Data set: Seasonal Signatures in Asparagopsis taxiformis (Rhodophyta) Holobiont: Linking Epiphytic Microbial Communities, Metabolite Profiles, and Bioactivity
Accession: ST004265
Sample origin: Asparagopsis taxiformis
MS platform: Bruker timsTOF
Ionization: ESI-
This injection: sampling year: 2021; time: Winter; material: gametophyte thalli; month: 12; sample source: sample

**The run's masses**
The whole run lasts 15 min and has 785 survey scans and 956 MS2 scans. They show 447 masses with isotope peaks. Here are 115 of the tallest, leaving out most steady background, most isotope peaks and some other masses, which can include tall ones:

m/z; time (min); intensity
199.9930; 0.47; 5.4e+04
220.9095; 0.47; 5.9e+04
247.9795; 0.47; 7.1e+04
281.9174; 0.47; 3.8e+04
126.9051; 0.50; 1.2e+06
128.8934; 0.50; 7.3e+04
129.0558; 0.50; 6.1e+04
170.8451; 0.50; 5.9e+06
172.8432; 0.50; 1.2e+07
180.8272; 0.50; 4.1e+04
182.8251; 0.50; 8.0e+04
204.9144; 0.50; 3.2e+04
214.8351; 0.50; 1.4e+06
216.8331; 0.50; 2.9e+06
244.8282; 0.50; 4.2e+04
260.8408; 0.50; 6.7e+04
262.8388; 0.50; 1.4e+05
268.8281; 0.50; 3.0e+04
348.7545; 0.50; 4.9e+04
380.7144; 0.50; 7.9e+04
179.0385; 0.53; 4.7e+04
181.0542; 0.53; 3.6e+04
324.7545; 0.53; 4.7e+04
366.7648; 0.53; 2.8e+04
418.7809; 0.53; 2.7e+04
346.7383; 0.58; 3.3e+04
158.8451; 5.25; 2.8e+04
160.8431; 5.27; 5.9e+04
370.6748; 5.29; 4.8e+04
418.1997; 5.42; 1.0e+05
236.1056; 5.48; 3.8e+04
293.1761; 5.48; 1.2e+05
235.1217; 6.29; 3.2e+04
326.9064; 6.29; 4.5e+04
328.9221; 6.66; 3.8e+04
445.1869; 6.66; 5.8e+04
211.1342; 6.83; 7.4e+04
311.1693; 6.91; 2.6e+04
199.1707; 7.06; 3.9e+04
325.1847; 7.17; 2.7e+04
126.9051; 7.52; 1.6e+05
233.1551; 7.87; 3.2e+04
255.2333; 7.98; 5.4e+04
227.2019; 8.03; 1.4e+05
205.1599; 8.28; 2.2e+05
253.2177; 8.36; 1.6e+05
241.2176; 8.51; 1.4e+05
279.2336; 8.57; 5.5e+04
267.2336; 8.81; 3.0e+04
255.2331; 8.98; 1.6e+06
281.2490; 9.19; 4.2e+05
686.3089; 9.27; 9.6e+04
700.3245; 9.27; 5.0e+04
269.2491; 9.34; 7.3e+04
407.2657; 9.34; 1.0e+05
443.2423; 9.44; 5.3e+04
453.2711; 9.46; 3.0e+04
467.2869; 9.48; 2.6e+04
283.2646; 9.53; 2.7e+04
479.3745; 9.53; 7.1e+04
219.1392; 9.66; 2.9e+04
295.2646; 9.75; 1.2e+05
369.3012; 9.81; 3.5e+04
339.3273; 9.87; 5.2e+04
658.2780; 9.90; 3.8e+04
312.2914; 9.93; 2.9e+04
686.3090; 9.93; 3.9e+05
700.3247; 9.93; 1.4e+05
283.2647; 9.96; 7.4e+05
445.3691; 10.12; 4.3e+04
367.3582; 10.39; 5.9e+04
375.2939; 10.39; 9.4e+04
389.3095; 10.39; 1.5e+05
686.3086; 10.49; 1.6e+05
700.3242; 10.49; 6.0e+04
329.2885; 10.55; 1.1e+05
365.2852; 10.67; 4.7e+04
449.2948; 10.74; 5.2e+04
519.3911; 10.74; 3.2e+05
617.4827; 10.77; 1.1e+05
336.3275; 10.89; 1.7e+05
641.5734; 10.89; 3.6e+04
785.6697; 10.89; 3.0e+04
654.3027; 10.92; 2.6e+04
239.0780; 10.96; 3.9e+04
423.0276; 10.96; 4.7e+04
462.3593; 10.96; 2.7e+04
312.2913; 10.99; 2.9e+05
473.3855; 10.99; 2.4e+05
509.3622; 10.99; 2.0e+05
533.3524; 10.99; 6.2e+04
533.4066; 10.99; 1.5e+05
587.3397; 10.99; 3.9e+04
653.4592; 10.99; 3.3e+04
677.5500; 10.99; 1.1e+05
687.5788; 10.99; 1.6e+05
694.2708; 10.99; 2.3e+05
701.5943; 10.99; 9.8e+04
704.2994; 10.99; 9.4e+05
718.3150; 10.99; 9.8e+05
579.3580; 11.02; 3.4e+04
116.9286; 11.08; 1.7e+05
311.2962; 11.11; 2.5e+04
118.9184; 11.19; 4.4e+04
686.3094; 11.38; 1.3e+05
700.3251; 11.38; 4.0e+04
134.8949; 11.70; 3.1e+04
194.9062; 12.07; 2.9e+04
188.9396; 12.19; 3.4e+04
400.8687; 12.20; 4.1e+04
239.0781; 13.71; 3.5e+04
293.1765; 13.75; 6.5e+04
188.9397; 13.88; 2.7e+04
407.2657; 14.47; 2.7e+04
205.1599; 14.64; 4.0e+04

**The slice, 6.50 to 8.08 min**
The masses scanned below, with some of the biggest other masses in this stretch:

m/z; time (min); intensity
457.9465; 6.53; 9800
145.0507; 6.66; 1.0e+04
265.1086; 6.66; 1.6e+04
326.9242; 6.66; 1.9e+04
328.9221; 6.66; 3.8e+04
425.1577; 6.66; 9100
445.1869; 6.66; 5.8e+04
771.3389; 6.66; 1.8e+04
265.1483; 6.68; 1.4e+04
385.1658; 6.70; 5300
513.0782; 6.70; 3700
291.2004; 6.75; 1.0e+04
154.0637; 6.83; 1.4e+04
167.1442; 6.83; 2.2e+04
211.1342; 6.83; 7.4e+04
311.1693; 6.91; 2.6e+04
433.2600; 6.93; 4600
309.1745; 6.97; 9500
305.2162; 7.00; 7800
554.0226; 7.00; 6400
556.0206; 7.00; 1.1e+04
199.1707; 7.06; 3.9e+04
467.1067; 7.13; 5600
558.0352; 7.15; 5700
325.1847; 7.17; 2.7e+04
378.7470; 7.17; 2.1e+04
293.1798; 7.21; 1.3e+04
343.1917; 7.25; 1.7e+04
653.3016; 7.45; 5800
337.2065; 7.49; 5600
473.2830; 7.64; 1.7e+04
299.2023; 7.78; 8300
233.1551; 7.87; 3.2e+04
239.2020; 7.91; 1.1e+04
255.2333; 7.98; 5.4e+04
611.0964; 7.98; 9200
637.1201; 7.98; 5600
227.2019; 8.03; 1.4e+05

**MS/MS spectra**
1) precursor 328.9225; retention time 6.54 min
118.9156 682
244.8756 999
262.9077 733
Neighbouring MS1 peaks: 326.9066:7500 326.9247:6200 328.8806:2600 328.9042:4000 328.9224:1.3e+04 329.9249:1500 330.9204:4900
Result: Reads as inorganic or metal-containing ion. A better scan would help confirm this.

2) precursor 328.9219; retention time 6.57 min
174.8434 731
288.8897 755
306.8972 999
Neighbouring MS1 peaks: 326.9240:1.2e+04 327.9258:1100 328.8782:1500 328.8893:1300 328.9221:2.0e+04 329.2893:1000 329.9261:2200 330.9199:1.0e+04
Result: Reads as inorganic or metal-containing ion. A better scan would help confirm this.

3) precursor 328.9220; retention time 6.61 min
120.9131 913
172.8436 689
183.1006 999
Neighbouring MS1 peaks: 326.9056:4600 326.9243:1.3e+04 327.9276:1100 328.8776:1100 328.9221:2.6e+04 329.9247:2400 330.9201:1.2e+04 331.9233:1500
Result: Reads as inorganic or metal-containing ion. A better scan would help confirm this.

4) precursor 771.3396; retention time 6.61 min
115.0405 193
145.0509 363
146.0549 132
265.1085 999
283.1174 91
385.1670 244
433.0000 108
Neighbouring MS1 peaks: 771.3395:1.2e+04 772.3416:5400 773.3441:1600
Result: Unknown.

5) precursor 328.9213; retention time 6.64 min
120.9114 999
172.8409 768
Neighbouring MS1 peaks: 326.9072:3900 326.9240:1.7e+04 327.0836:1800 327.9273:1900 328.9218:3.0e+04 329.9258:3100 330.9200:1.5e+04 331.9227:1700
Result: Reads as inorganic or metal-containing ion. A better scan would help confirm this.

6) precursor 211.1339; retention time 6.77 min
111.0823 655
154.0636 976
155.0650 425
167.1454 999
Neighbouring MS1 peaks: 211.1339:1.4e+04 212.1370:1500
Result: Ion C12H19O3-, likely [M-H]- of C12H20O3; structure open.
Fragment ions: 111.0823 C7H11O- (C5H8O2 lost); 154.0636 C8H10O3-•
Possible structures for C12H20O3 [M-H]- (probability): 2-tert-butyl-5,5-dimethyl-4-oxohex-2-enoic acid, CC(C)(C)C(=O)C=C(C(=O)O)C(C)(C)C, p=6%; 3,3-bis(2-methylpropyl)oxolane-2,5-dione, CC(C)CC1(CC(C)C)CC(=O)OC1=O, p=6%; 3,5-ditert-butyl-5-hydroxyfuran-2-one, CC(C)(C)C1=CC(O)(C(C)(C)C)OC1=O, p=6%; 3,4-ditert-butyloxolane-2,5-dione, CC(C)(C)C1C(=O)OC(=O)C1C(C)(C)C, p=3%; none of these, p=79%

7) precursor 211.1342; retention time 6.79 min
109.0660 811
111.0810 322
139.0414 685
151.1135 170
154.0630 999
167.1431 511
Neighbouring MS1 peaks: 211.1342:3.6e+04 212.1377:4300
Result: Composition C12H19O3-; not identified further.
Fragment ions: 109.0660 C7H9O- (C5H10O2 lost); 111.0810 C7H11O- (C5H8O2 lost); 151.1135 C10H15O- (C2H4O2 lost); 154.0630 C8H10O3-•

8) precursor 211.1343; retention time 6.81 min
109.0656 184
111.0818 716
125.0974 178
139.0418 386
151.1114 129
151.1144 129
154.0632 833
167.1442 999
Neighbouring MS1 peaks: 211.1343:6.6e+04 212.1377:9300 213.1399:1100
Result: Composition C12H19O3-; not identified further.
Fragment ions: 109.0656 C7H9O- (C5H10O2 lost); 111.0818 C7H11O- (C5H8O2 lost); 125.0974 C8H13O- (C4H6O2 lost); 154.0632 C8H10O3-•; 167.1442 C11H19O- (CO2 lost)

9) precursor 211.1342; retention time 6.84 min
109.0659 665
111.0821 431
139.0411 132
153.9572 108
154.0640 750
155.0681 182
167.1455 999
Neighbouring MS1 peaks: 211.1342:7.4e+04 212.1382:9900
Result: Ion C12H19O3-, likely [M-H]- of C12H20O3; structure open.
Fragment ions: 109.0659 C7H9O- (C5H10O2 lost); 111.0821 C7H11O- (C5H8O2 lost); 139.0411 C7H7O3- (C5H12 lost); 154.0640 C8H10O3-•
Possible structures for C12H20O3 [M-H]- (probability): 2-tert-butyl-5,5-dimethyl-4-oxohex-2-enoic acid, CC(C)(C)C(=O)C=C(C(=O)O)C(C)(C)C, p=6%; 3,3-bis(2-methylpropyl)oxolane-2,5-dione, CC(C)CC1(CC(C)C)CC(=O)OC1=O, p=6%; 3,5-ditert-butyl-5-hydroxyfuran-2-one, CC(C)(C)C1=CC(O)(C(C)(C)C)OC1=O, p=6%; 3,4-ditert-butyloxolane-2,5-dione, CC(C)(C)C1C(=O)OC(=O)C1C(C)(C)C, p=3%; none of these, p=79%

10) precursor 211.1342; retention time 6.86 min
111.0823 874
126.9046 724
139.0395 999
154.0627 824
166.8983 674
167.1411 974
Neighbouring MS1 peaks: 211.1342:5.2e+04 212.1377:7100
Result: Ion C12H19O3-, likely [M-H]- of C12H20O3; structure open. A better scan would help confirm this.
Fragment ions: 111.0823 C7H11O- (C5H8O2 lost); 139.0395 C7H7O3- (C5H12 lost); 154.0627 C8H10O3-•

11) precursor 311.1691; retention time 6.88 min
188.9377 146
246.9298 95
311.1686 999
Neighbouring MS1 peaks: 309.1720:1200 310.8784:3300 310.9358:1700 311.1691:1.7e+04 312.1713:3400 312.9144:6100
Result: Composition C17H27O3S-; not identified further. A better scan would help confirm this.

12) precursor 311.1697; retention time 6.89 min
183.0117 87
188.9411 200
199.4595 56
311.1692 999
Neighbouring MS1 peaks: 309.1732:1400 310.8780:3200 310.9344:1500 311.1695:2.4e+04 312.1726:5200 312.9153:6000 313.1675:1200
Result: Ion C17H27O3S-, likely [M-H]- of C17H28O3S; structure open.

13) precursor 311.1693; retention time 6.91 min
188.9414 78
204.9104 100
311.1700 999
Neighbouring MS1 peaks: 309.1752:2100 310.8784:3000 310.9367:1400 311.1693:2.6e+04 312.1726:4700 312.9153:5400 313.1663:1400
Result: Composition C17H27O3S-; not identified further. A better scan would help confirm this.

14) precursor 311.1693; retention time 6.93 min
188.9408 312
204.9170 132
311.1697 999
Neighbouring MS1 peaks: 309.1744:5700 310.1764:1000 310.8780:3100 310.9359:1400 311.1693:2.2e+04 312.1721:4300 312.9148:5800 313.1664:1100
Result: Composition C17H27O3S-; not identified further. A better scan would help confirm this.

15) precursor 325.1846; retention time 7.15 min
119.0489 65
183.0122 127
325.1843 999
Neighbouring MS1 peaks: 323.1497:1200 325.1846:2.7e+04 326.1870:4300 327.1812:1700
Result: Ion C18H29O3S-, likely [M-H]- of C18H30O3S; structure open. A better scan would help confirm this.
Fragment ions: 183.0122 C8H7O3S- (C10H22 lost); 325.1843 C18H29O3S- precursor
Possible structures for C18H30O3S [M-H]- (probability): 4-dodecan-3-ylbenzenesulfonic acid, CCCCCCCCCC(CC)c1ccc(S(=O)(=O)O)cc1, p=17%; 4-dodecan-2-ylbenzenesulfonic acid, CCCCCCCCCCC(C)c1ccc(S(=O)(=O)O)cc1, p=7%; Dodecylbenzenesulfonic acid, CCCCCCCCCCCCc1ccc(S(=O)(=O)O)cc1, p=5%; none of these, p=71%

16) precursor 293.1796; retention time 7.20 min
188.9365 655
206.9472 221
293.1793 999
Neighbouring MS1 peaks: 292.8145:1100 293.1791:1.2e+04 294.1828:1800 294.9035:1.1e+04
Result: Composition C14H29O4S-; not identified further. A better scan would help confirm this.

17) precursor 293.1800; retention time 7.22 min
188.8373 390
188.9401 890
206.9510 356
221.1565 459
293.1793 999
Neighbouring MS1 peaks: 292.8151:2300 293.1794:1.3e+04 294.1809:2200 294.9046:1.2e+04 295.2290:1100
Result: Best ion formula, uncertain: C14H29O4S-. Some main peaks are unassigned, so the spectrum may be mixed.

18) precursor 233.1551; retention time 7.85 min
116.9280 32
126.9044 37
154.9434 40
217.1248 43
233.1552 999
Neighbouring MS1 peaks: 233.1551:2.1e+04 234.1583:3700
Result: Composition C15H21O2-; not identified further. A better scan would help confirm this.

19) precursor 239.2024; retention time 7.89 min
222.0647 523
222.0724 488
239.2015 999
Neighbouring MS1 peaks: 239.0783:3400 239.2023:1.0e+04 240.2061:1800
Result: Composition C15H27O2-; not identified further. A better scan would help confirm this. Some main peaks are unassigned, so the spectrum may be mixed.

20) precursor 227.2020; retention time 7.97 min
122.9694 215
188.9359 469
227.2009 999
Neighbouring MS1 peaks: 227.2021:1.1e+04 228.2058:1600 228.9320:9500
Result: Best ion formula, uncertain: C14H27O2-.

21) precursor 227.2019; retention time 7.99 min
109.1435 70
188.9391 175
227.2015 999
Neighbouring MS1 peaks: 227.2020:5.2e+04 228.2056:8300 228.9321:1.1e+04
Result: Composition C14H27O2-; not identified further. A better scan would help confirm this.

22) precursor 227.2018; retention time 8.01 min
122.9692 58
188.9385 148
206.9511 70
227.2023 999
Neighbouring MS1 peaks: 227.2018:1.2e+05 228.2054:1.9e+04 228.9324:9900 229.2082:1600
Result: Composition C14H27O2-; not identified further.

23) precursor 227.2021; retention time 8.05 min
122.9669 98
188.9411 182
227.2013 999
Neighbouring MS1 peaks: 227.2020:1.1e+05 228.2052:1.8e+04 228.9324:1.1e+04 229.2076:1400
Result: Best ion formula, uncertain: C14H27O2-.

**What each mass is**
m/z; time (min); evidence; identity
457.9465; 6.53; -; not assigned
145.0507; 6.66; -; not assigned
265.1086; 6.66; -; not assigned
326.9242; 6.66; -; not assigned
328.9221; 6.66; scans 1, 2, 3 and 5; probably an inorganic or metal-containing ion
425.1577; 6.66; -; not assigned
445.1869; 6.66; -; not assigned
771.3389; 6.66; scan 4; not assigned
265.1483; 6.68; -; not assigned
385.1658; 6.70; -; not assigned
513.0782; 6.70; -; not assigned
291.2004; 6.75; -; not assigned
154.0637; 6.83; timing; probably an in-source fragment of the molecule that gives 211.1342 (C12H20O3)
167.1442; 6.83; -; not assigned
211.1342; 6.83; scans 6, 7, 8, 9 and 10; probably C12H20O3 [M-H]-
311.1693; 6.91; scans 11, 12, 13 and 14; probably C17H28O3S [M-H]-
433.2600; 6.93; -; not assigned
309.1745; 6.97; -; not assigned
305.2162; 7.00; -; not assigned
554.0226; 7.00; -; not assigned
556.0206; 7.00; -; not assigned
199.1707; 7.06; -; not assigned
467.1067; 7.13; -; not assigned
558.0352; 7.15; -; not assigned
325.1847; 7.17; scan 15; probably C18H30O3S [M-H]-
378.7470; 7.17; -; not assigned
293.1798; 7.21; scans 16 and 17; probably C14H29O4S-
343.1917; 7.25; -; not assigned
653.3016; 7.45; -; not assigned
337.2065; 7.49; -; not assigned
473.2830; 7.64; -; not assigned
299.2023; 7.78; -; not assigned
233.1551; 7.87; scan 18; probably C15H21O2-
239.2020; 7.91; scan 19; probably C15H27O2- (the spectrum may be mixed)
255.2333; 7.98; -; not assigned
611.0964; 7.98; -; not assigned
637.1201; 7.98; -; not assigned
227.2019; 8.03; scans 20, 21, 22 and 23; tentatively C14H27O2-

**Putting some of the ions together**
- At 6.83 min, 2 masses probably come from one molecule, C12H20O3: 211.1342 [M-H]- and 154.0637 fragment.